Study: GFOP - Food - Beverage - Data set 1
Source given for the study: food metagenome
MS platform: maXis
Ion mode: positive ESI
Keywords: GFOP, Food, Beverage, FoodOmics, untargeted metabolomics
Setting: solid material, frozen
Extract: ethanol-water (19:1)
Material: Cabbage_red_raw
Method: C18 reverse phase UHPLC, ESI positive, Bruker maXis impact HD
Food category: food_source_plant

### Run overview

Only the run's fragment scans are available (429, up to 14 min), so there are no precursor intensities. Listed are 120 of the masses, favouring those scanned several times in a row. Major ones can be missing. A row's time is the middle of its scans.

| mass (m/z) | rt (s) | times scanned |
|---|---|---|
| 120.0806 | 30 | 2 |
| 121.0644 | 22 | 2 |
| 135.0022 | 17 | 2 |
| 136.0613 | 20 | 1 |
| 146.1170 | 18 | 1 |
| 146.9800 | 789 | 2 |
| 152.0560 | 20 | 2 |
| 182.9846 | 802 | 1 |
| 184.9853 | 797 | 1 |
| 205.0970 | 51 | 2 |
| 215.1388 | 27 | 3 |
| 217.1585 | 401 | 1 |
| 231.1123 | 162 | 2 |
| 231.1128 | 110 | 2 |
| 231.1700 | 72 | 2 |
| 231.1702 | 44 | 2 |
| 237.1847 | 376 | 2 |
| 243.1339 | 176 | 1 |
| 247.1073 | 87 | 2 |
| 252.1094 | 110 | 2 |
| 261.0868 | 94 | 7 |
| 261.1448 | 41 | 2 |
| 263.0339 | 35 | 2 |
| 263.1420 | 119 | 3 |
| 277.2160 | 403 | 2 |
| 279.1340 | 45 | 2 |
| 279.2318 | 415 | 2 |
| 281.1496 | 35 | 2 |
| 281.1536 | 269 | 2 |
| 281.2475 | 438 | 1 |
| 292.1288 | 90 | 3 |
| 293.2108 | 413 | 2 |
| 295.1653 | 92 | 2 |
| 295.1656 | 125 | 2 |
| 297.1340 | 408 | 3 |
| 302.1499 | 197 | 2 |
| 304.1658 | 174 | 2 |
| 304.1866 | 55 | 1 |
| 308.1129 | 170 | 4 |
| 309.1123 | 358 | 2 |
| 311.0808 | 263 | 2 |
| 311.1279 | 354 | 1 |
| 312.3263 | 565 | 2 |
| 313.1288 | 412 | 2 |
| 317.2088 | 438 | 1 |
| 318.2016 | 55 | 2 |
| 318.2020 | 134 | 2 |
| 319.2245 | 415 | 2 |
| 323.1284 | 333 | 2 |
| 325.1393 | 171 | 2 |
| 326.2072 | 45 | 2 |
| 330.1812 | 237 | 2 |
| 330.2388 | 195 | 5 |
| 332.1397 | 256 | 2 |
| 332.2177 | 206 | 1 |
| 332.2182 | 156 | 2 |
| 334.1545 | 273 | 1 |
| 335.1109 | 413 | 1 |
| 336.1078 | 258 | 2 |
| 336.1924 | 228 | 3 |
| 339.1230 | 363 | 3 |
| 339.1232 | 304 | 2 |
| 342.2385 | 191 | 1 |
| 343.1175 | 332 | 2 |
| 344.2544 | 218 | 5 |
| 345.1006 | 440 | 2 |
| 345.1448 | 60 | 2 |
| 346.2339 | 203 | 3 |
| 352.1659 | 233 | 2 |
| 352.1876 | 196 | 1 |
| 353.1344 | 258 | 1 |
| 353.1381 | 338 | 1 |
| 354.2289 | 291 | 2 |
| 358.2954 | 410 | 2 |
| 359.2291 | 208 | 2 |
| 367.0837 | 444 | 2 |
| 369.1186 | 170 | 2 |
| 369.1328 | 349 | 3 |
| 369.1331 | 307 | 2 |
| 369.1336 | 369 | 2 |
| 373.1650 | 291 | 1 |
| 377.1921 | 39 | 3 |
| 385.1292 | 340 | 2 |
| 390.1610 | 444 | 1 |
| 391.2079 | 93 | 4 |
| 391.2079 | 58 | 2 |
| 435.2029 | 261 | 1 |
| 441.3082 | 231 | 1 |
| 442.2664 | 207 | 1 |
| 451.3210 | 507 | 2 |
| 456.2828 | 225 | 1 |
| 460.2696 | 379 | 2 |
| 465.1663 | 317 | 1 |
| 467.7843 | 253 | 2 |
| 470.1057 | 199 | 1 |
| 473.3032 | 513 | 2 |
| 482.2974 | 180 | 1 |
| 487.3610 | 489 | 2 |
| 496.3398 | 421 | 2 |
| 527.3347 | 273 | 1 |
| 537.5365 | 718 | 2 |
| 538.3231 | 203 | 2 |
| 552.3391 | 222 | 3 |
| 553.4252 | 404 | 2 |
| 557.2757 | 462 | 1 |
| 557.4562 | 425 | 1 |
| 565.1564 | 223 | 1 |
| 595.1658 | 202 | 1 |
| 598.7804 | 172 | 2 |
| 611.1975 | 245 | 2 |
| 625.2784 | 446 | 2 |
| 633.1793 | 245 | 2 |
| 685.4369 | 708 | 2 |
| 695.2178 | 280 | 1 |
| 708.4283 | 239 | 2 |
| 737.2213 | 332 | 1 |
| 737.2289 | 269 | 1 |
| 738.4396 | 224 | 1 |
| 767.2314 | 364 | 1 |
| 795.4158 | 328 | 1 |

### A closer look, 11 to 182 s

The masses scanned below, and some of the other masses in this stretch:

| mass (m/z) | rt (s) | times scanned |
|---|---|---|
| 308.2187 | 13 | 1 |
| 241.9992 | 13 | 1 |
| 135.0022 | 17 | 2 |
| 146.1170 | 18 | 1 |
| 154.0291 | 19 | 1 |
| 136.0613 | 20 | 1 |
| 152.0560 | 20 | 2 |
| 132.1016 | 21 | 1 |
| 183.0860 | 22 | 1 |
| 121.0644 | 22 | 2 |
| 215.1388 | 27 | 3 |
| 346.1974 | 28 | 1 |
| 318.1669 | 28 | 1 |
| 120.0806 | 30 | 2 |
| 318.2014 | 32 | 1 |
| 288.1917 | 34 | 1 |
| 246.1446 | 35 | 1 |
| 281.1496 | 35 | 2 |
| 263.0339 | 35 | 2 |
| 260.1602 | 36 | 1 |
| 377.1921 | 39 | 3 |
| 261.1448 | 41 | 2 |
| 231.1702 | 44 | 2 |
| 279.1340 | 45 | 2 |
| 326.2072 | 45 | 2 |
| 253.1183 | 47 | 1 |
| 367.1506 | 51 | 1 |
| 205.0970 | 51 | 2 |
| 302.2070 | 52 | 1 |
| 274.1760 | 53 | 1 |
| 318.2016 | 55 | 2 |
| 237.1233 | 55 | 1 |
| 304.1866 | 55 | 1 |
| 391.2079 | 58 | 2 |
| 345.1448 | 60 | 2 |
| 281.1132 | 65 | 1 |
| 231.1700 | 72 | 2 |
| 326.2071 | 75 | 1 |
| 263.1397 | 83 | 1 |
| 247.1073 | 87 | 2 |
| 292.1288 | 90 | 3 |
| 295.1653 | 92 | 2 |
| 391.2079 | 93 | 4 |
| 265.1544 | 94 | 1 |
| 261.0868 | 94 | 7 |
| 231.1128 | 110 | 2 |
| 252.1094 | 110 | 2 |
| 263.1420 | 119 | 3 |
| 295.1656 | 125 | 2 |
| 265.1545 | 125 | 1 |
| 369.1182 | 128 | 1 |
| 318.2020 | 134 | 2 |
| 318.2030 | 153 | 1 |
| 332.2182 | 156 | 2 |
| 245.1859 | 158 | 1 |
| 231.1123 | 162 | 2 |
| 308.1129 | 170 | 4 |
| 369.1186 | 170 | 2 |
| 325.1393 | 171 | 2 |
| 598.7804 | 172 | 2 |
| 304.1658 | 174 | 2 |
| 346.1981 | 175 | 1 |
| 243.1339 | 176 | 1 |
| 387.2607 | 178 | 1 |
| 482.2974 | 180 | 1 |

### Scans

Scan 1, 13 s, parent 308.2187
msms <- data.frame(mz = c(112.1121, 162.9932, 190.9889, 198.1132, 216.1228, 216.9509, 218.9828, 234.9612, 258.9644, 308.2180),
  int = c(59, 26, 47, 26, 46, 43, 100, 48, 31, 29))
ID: Composition C13H30N3O5+; not identified further. A better scan would help confirm this. Some main peaks are unassigned, so the spectrum may be mixed.

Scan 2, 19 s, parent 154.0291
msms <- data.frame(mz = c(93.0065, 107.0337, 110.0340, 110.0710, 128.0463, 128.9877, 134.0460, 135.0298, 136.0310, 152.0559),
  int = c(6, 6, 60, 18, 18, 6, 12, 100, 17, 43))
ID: Small ions: 107.0337 C3H7O4+. No formula scored well. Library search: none.

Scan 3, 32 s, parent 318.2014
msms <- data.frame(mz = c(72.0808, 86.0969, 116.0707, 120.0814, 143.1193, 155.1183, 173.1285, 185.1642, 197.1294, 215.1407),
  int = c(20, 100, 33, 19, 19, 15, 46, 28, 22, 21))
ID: Small ions: 173.1285 C8H17N2O2+, 116.0707 C5H10NO2+, 72.0808 C4H10N+. No formula scored well. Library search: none.

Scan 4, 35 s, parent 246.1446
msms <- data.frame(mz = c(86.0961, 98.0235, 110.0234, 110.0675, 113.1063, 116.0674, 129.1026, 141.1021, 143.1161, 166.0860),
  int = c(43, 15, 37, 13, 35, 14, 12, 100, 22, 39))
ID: [M+H]+ of C10H19N3O4; a weak lead is Asn-Leu, CC(C)CC(NC(=O)C(N)CC(N)=O)C(=O)O or something close to it. Estimated probability 0.63. Class: Carboxylic acids and derivatives.
Assigned peaks: 86.0961 C5H12N+; 98.0235 C4H4NO2+; 110.0234 C5H4NO2+; 113.1063 C6H13N2+; 129.1026 C6H13N2O+; 141.1021 C7H13N2O+; 166.0860 C9H12NO2+

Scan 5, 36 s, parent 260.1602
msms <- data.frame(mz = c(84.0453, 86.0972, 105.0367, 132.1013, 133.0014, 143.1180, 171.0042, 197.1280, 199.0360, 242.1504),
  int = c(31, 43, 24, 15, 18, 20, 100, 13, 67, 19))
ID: Composition C11H22N3O4+; not identified further. A better scan would help confirm this. Some main peaks are unassigned, so the spectrum may be mixed.

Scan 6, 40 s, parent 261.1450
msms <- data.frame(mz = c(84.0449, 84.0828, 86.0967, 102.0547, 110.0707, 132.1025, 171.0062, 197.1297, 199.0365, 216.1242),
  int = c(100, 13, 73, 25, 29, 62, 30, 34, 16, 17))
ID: [M+H]+ of C11H20N2O5; probably gamma-Glutamylleucine, CC(C)CC(NC(=O)CCC(N)C(=O)O)C(=O)O or a near isomer. Estimated probability 0.76. Class: Carboxylic acids and derivatives. A better scan would help confirm this.
Possible structures for C11H20N2O5 [M+H]+ (probability): gamma-Glutamylleucine, CC(C)CC(NC(=O)CCC(N)C(=O)O)C(=O)O: 0.39; gamma-Glu-Ile, CCC(C)C(NC(=O)CCC(N)C(=O)O)C(=O)O: 0.04; CC(C)CC(NC(CCC(N)=O)C(=O)O)C(=O)O: 0.03; other: 0.54
Assigned peaks: 84.0449 C4H6NO+; 86.0967 C5H12N+; 102.0547 C4H8NO2+; 132.1025 C6H14NO2+

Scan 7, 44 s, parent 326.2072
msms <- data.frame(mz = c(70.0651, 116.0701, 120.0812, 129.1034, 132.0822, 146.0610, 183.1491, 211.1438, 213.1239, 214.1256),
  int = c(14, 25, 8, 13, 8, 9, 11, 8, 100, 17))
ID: [M+H]+ of C16H27N3O4; a weak lead is Ile-Pro-Pro, CCC(C)C(N)C(=O)N1CCCC1C(=O)N1CCCC1C(=O)O or something close to it. Estimated probability 0.52. Class: Polypeptides.
Possible structures for C16H27N3O4 [M+H]+ (probability): Ile-Pro-Pro, CCC(C)C(N)C(=O)N1CCCC1C(=O)N1CCCC1C(=O)O: 0.34; Leu-Pro-Pro, CC(C)CC(N)C(=O)N1CCCC1C(=O)N1CCCC1C(=O)O: 0.30; other: 0.36
Assigned peaks: 70.0651 C4H8N+; 116.0701 C5H10NO2+; 120.0812 C8H10N+; 183.1491 C10H19N2O+; 211.1438 C11H19N2O2+; 213.1239 C10H17N2O3+

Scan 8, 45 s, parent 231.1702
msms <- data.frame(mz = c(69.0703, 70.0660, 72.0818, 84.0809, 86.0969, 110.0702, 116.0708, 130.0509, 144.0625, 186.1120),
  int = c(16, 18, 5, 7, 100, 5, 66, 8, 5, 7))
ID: [M+H]+ of C11H22N2O3; a weak lead is H-Ile-Val-OH, CCC(C)C(N)C(=O)NC(C(=O)O)C(C)C or something close to it. Estimated probability 0.59. Class: Carboxylic acids and derivatives.
Possible structures for C11H22N2O3 [M+H]+ (probability): H-Ile-Val-OH, CCC(C)C(N)C(=O)NC(C(=O)O)C(C)C: 0.11; Leucylvaline, CC(C)CC(N)C(=O)NC(C(=O)O)C(C)C: 0.09; other: 0.80
Assigned peaks: 69.0703 C5H9+; 84.0809 C5H10N+; 86.0969 C5H12N+; 116.0708 C5H10NO2+; 186.1120 C9H16NO3+ (C2H7N lost)

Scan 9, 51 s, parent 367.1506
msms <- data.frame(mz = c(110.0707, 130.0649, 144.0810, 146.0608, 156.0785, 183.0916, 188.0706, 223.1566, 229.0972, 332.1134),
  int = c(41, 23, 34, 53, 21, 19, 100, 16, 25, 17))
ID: [M+H]+ of C17H22N2O7; best candidate, uncertain: 1-beta-D-Glucopyranosyl-L-tryptophan, NC(Cc1cn(C2OC(CO)C(O)C(O)C2O)c2ccccc12)C(=O)O. Estimated probability 0.69. Class: Nucleoside and nucleotide analogues.
Possible structures for C17H22N2O7 [M+H]+ (probability): 1-beta-D-Glucopyranosyl-L-tryptophan, NC(Cc1cn(C2OC(CO)C(O)C(O)C2O)c2ccccc12)C(=O)O: 0.69; Tryptophan 2-C-mannoside, NC(Cc1c(C2OC(CO)C(O)C(O)C2O)[nH]c2ccccc12)C(=O)O: 0.09; other: 0.22
Assigned peaks: 130.0649 C9H8N+; 144.0810 C10H10N+; 183.0916 C12H11N2+; 188.0706 C11H10NO2+; 223.1566 C13H21NO2+•; 229.0972 C13H13N2O2+; 332.1134 C17H18NO6+ (H2O + NH3 lost)

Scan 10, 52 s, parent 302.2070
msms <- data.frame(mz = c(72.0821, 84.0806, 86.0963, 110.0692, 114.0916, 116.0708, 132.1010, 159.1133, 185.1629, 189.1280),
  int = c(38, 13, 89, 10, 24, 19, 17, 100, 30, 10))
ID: [M+H]+ of C14H27N3O4; a weak lead is Val-Ala-Ile, CCC(C)C(NC(=O)C(C)NC(=O)C(N)C(C)C)C(=O)O or something close to it. Estimated probability 0.50. Class: Polypeptides.
Assigned peaks: 84.0806 C5H10N+; 86.0963 C5H12N+; 114.0916 C6H12NO+; 116.0708 C5H10NO2+; 132.1010 C6H14NO2+; 159.1133 C7H15N2O2+; 189.1280 C13H17O+

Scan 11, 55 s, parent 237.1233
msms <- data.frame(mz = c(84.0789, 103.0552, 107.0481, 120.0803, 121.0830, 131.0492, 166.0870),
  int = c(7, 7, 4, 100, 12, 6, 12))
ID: C12H17N2O3+; most likely C12H16N2O3 as [M+H]+. No structure assigned. Estimated probability 0.93. Class: Carboxylic acids and derivatives. A better scan would help confirm this.
Possible structures for C12H16N2O3 [M+H]+ (probability): Ala-phe, CC(N)C(=O)NC(Cc1ccccc1)C(=O)O: 0.28; beta-Ala-Phe, NCCC(=O)NC(Cc1ccccc1)C(=O)O: 0.06; other: 0.66
Assigned peaks: 107.0481 C7H7O+; 120.0803 C8H10N+; 131.0492 C9H7O+; 166.0870 C9H12NO2+ (C3H5NO lost)

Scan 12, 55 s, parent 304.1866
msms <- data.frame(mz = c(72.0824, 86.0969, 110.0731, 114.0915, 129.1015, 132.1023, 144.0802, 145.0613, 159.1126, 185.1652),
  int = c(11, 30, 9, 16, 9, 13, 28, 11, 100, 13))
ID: C13H26N3O5+; most likely C13H25N3O5 as [M+H]+. No structure assigned. Estimated probability 0.92.
Assigned peaks: 86.0969 C5H12N+; 114.0915 C6H12NO+; 129.1015 C6H13N2O+; 132.1023 C6H14NO2+; 144.0802 C10H10N+; 145.0613 C5H9N2O3+; 159.1126 C7H15N2O2+; 185.1652 C10H21N2O+

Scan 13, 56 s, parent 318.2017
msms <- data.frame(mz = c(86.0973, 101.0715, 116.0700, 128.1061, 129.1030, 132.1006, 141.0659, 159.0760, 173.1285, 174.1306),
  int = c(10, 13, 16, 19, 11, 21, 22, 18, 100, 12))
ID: C14H28N3O5+; most likely C14H27N3O5 as [M+H]+. No structure assigned. Estimated probability 0.96. Class: Polypeptides.
Possible structures for C14H27N3O5 [M+H]+ (probability): Thr-Val-Val, CC(C)C(NC(=O)C(NC(=O)C(N)C(C)O)C(C)C)C(=O)O: 0.15; Ser-Leu-Val, CC(C)CC(NC(=O)C(N)CO)C(=O)NC(C(=O)O)C(C)C: 0.03; other: 0.82
Assigned peaks: 101.0715 C4H9N2O+; 116.0700 C5H10NO2+; 128.1061 C7H14NO+; 129.1030 C6H13N2O+; 141.0659 C6H9N2O2+; 159.0760 C6H11N2O3+; 173.1285 C8H17N2O2+

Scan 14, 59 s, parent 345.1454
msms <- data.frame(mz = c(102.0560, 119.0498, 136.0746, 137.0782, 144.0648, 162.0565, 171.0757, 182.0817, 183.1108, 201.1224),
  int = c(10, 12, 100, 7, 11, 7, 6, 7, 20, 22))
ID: Small ions: 171.0757 C7H11N2O3+, 144.0648 C6H10NO3+. No formula scored well. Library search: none.

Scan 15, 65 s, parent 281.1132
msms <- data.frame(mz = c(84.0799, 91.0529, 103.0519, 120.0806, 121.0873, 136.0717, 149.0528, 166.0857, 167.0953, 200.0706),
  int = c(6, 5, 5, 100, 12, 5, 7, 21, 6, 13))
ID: [M+H]+ of C13H16N2O5; best candidate, uncertain: beta-aspartyl-phenylalanine, NC(CC(=O)NC(Cc1ccccc1)C(=O)O)C(=O)O. Estimated probability 0.52.
Possible structures for C13H16N2O5 [M+H]+ (probability): beta-aspartyl-phenylalanine, NC(CC(=O)NC(Cc1ccccc1)C(=O)O)C(=O)O: 0.52; Asp-Phe, NC(CC(=O)O)C(=O)NC(Cc1ccccc1)C(=O)O: 0.06; other: 0.42
Assigned peaks: 84.0799 C5H10N+; 120.0806 C8H10N+; 166.0857 C9H12NO2+; 200.0706 C12H10NO2+

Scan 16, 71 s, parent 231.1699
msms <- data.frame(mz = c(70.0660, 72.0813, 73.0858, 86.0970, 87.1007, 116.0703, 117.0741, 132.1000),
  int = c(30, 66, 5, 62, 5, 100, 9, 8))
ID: C11H23N2O3+; most likely C11H22N2O3 as [M+H]+. No structure assigned. Estimated probability 0.99. Class: Carboxylic acids and derivatives.
Assigned peaks: 72.0813 C4H10N+; 86.0970 C5H12N+; 116.0703 C5H10NO2+

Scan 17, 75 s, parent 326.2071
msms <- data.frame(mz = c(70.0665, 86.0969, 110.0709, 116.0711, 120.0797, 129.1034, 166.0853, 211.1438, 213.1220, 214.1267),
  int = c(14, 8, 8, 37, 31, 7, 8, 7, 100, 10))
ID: Composition C16H28N3O4+; not identified further.

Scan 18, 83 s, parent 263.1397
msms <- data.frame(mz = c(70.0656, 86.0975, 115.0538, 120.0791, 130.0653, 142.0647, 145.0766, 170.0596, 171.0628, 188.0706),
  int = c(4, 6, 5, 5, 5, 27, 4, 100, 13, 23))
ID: Best ion formula, uncertain: C14H19N2O3+. A better scan would help confirm this. Estimated probability 0.77.
Assigned peaks: 70.0656 C4H8N+; 115.0538 C9H7+; 130.0653 C9H8N+; 142.0647 C10H8N+; 170.0596 C11H8NO+; 188.0706 C11H10NO2+ (C3H9NO lost)

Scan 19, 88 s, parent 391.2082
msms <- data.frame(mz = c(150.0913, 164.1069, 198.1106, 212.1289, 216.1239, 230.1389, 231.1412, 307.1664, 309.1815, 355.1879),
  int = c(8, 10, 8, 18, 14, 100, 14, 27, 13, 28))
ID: Best ion formula, uncertain: C17H31N2O8+. A better scan would help confirm this.

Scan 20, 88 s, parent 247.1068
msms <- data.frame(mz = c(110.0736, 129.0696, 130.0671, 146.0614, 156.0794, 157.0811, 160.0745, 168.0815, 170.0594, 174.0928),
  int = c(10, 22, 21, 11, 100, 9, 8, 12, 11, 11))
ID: Small ions: 129.0696 C10H9+. No formula scored well. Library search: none.

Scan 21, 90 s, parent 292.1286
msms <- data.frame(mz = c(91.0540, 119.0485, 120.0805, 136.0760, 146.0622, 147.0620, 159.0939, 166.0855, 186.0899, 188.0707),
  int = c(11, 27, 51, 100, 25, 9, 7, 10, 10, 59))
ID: Composition C14H18N3O4+; not identified further. Estimated probability 0.99. Class: Carboxylic acids and derivatives.
Assigned peaks: 91.0540 C7H7+; 119.0485 C8H7O+; 120.0805 C8H10N+; 136.0760 C8H10NO+; 166.0855 C9H12NO2+; 188.0707 C11H10NO2+

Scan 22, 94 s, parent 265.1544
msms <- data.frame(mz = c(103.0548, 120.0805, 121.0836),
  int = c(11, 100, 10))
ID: [M+H]+ of C14H20N2O3; probably Phenylalanylvaline, CC(C)C(NC(=O)C(N)Cc1ccccc1)C(=O)O or a near isomer. Estimated probability 0.77. Class: Carboxylic acids and derivatives.
Assigned peaks: 103.0548 C8H7+; 120.0805 C8H10N+

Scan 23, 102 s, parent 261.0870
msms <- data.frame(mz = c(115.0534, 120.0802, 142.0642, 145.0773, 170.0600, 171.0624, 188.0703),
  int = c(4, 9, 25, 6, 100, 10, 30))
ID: [M+H]+ of C13H12N2O4; best candidate, uncertain: O=C(O)C1Cc2c([nH]c3ccccc23)C(C(=O)O)N1. Estimated probability 0.59.
Possible structures for C13H12N2O4 [M+H]+ (probability): O=C(O)C1Cc2c([nH]c3ccccc23)C(C(=O)O)N1: 0.59; other: 0.41
Assigned peaks: 120.0802 C8H10N+; 142.0642 C10H8N+; 170.0600 C11H8NO+ (C2H5NO3 lost); 188.0703 C11H10NO2+ (C2H3NO2 lost)

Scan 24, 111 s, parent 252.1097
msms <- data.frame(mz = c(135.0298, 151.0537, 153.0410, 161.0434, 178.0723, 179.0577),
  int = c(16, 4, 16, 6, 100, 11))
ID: C10H14N5O3+; most likely C10H13N5O3 as [M+H]+. No structure assigned. Estimated probability 0.94.
Assigned peaks: 135.0298 C5H3N4O+; 153.0410 C5H5N4O2+ (C5H9NO lost); 178.0723 C7H8N5O+ (C3H6O2 lost)

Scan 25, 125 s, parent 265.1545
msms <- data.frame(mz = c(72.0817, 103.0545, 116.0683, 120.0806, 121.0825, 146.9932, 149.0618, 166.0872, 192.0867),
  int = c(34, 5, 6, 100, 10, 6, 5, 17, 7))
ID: [M+H]+ of C14H20N2O3; probably Phenylalanylvaline, CC(C)C(NC(=O)C(N)Cc1ccccc1)C(=O)O or a near isomer. Estimated probability 0.74. Class: Carboxylic acids and derivatives. A better scan would help confirm this.
Assigned peaks: 103.0545 C8H7+; 120.0806 C8H10N+

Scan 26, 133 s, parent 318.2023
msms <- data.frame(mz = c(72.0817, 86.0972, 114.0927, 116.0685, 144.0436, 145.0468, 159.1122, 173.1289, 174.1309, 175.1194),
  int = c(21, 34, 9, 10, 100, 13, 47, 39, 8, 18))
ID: C14H28N3O5+; most likely C14H27N3O5 as [M+H]+. No structure assigned. Estimated probability 0.98.
Assigned peaks: 86.0972 C5H12N+; 144.0436 C9H6NO+; 159.1122 C7H15N2O2+; 173.1289 C8H17N2O2+

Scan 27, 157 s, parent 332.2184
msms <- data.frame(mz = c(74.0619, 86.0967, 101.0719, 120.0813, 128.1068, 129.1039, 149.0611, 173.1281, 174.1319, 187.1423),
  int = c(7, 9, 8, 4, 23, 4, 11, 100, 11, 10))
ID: C15H30N3O5+; most likely C15H29N3O5 as [M+H]+. No structure assigned. Estimated probability 0.96. Class: Carboxylic acids and derivatives.
Assigned peaks: 86.0967 C5H12N+; 120.0813 C8H10N+; 128.1068 C7H14NO+; 173.1281 C8H17N2O2+

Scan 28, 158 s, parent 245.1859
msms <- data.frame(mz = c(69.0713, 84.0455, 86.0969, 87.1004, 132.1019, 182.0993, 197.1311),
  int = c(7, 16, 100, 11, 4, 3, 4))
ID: [M+H]+ of C12H24N2O3; probably Leucylleucine, CC(C)CC(N)C(=O)NC(CC(C)C)C(=O)O or a near isomer. Estimated probability 0.79. Class: Carboxylic acids and derivatives.
Possible structures for C12H24N2O3 [M+H]+ (probability): Leucylleucine, CC(C)CC(N)C(=O)NC(CC(C)C)C(=O)O: 0.22; H-Leu-Ile-OH, CCC(C)C(NC(=O)C(N)CC(C)C)C(=O)O: 0.11; H-Ile-Leu-OH, CCC(C)C(N)C(=O)NC(CC(C)C)C(=O)O: 0.06; Isoleucylisoleucine, CCC(C)C(N)C(=O)NC(C(=O)O)C(C)CC: 0.03; other: 0.58
Assigned peaks: 86.0969 C5H12N+; 132.1019 C6H14NO2+

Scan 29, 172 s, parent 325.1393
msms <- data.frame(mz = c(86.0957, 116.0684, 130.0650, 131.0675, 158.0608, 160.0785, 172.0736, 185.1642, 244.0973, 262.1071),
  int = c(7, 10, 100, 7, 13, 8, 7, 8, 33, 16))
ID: C15H21N2O6+; most likely C15H17NO6 as [M+NH4]+. No structure assigned. Estimated probability 0.83.
Assigned peaks: 86.0957 C5H12N+; 130.0650 C9H8N+; 158.0608 C10H8NO+; 244.0973 C14H14NO3+; 262.1071 C14H16NO4+ (CH5NO2 lost)

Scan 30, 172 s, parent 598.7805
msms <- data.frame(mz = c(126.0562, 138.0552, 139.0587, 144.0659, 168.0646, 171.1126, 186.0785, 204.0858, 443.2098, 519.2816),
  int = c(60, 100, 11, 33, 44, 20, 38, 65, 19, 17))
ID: Small ions: 171.1126 C8H15N2O2+, 138.0552 C7H8NO2+. No formula scored well. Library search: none.

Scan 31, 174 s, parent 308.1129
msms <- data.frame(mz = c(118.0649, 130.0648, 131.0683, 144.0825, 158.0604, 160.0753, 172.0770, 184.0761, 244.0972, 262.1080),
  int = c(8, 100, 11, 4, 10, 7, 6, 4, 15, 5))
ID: Comes out with scan 29, and the two masses fit one molecule, C15H17NO6, as [M+NH4]+ there and [M+H]+ here. So this ion is probably C15H18NO6+.
Assigned peaks: 118.0649 C8H8N+; 130.0648 C9H8N+; 158.0604 C10H8NO+; 160.0753 C10H10NO+; 184.0761 C12H10NO+; 244.0972 C14H14NO3+ (CH2O2 + H2O lost)

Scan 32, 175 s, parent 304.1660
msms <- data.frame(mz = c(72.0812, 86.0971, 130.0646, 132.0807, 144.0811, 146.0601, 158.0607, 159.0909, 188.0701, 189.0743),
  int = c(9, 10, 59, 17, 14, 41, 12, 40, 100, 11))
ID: Composition C16H22N3O3+; not identified further. Estimated probability 0.98. Class: Carboxylic acids and derivatives.
Assigned peaks: 72.0812 C4H10N+; 86.0971 C5H12N+; 130.0646 C9H8N+; 132.0807 C9H10N+; 144.0811 C10H10N+; 146.0601 C9H8NO+; 158.0607 C10H8NO+; 159.0909 C10H11N2+; 188.0701 C11H10NO2+

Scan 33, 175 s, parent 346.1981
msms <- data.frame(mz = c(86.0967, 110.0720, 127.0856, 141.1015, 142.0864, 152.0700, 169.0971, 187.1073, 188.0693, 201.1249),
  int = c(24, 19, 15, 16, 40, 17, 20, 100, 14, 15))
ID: C15H28N3O6+; most likely C15H27N3O6 as [M+H]+. No structure assigned. Estimated probability 0.96.
Assigned peaks: 86.0967 C5H12N+; 110.0720 C5H8N3+; 127.0856 C6H11N2O+; 141.1015 C7H13N2O+; 142.0864 C7H12NO2+; 152.0700 C8H10NO2+; 169.0971 C8H13N2O2+; 187.1073 C8H15N2O3+; 201.1249 C12H15N3+•

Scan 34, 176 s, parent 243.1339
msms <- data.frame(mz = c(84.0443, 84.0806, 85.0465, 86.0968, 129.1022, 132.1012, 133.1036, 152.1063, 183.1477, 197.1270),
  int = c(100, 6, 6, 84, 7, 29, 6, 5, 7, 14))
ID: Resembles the [M+H]+ spectrum of Pyroglutamylvaline (CC(C)C(NC(=O)C1CCC(=O)N1)C(=O)O, m/z 229.1183); the precursor differs by +CH2. (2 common, 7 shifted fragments) Likely C11H18N2O4, observed as [M+H]+. Probably one more CH2 (methylated form or homolog); the site is not known. Treat the relationship as a lead only.
Assigned peaks: 84.0443 C4H6NO+; 84.0806 C5H10N+; 86.0968 C5H12N+; 132.1012 C6H14NO2+; 152.1063 C9H14NO+ (C2H5NO3 lost)

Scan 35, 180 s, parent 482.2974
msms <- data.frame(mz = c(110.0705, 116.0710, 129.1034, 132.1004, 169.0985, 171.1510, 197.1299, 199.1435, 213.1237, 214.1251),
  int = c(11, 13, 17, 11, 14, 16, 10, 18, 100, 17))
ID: C23H40N5O6+; most likely C23H39N5O6 as [M+H]+. No structure assigned. Estimated probability 0.94. Class: Polypeptides.
Possible structures for C23H39N5O6 [M+H]+ (probability): CC(NC(=O)C(NC(=O)C(N)C(C)C)C(C)C)C(=O)N1CCCC1C(=O)N1CCCC1C(=O)O (in silico): 0.19; other: 0.81
Assigned peaks: 110.0705 C5H8N3+; 116.0710 C5H10NO2+; 199.1435 C10H19N2O2+; 213.1237 C10H17N2O3+

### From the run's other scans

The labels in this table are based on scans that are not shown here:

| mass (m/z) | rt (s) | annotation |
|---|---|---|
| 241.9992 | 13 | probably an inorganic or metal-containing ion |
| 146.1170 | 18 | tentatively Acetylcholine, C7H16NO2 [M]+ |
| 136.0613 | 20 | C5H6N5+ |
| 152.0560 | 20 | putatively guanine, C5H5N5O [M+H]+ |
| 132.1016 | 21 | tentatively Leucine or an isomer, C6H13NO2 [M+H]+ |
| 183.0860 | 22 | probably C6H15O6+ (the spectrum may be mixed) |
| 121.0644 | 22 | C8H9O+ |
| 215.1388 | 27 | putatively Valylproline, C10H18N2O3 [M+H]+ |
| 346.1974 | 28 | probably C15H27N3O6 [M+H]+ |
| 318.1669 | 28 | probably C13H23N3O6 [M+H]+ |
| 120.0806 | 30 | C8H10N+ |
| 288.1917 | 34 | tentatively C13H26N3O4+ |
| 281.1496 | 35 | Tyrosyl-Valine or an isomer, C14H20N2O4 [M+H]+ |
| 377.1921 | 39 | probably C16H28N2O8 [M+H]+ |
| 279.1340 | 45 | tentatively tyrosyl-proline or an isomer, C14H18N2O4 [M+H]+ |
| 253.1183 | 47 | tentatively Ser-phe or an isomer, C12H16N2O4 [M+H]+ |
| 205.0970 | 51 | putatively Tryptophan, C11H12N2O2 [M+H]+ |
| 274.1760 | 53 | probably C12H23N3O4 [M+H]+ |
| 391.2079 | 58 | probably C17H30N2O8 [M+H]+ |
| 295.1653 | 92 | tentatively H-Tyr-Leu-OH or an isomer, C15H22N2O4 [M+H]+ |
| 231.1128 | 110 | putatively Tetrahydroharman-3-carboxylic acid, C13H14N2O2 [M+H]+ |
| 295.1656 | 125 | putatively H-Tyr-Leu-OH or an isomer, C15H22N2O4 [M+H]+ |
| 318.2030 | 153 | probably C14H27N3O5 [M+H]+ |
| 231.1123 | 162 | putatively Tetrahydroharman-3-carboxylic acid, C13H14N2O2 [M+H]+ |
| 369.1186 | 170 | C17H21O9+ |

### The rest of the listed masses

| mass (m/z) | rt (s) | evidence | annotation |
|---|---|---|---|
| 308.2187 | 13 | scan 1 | probably C13H30N3O5+ (the spectrum may be mixed) |
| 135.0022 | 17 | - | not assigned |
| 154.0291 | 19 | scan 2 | not assigned |
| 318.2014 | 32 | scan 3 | not assigned |
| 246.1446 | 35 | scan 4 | tentatively Asn-Leu or an isomer, C10H19N3O4 [M+H]+ |
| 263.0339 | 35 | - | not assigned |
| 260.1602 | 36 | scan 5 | probably C11H22N3O4+ (the spectrum may be mixed) |
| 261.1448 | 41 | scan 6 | likely gamma-Glutamylleucine or an isomer, C11H20N2O5 [M+H]+ |
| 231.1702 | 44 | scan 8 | tentatively H-Ile-Val-OH or an isomer, C11H22N2O3 [M+H]+ |
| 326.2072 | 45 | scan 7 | tentatively Ile-Pro-Pro or an isomer, C16H27N3O4 [M+H]+ |
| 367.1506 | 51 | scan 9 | tentatively 1-beta-D-Glucopyranosyl-L-tryptophan, C17H22N2O7 [M+H]+ |
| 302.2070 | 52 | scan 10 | tentatively Val-Ala-Ile or an isomer, C14H27N3O4 [M+H]+ |
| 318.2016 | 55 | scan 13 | probably C14H27N3O5 [M+H]+ |
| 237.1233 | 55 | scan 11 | probably C12H16N2O3 [M+H]+ |
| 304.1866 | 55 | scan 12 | probably C13H25N3O5 [M+H]+ |
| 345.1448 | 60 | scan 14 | not assigned |
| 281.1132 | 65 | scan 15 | tentatively beta-aspartyl-phenylalanine, C13H16N2O5 [M+H]+ |
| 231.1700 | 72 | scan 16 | probably C11H22N2O3 [M+H]+ |
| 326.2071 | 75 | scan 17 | probably C16H28N3O4+ |
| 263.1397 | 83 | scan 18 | tentatively C14H19N2O3+ |
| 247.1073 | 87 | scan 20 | not assigned |
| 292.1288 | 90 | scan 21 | C14H18N3O4+ |
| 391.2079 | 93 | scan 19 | tentatively C17H31N2O8+ |
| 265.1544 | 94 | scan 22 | likely Phenylalanylvaline or an isomer, C14H20N2O3 [M+H]+ |
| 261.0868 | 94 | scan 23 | tentatively O=C(O)C1Cc2c([nH]c3ccccc23)C(C(=O)O)N1, C13H12N2O4 [M+H]+ |
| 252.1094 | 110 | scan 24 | probably C10H13N5O3 [M+H]+ |
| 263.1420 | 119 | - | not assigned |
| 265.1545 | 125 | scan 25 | likely Phenylalanylvaline or an isomer, C14H20N2O3 [M+H]+ |
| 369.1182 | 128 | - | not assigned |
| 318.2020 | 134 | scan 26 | probably C14H27N3O5 [M+H]+ |
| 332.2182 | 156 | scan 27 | probably C15H29N3O5 [M+H]+ |
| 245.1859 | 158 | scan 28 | likely Leucylleucine or an isomer, C12H24N2O3 [M+H]+ |
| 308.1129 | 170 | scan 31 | probably C15H17NO6 [M+H]+ |
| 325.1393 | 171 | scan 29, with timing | probably [M+NH4]+ of the molecule that gives 308.1129 (C15H17NO6) |
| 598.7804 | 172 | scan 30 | not assigned |
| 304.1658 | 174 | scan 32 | C16H22N3O3+ |
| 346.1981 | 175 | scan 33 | probably C15H27N3O6 [M+H]+ |
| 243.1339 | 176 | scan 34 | probably C11H18N2O4 [M+H]+ |
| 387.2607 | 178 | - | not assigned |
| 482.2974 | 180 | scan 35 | probably C23H39N5O6 [M+H]+ |

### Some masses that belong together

- At 170 s, 2 masses probably come from one molecule, C15H17NO6: 308.1129 [M+H]+ and 325.1393 [M+NH4]+.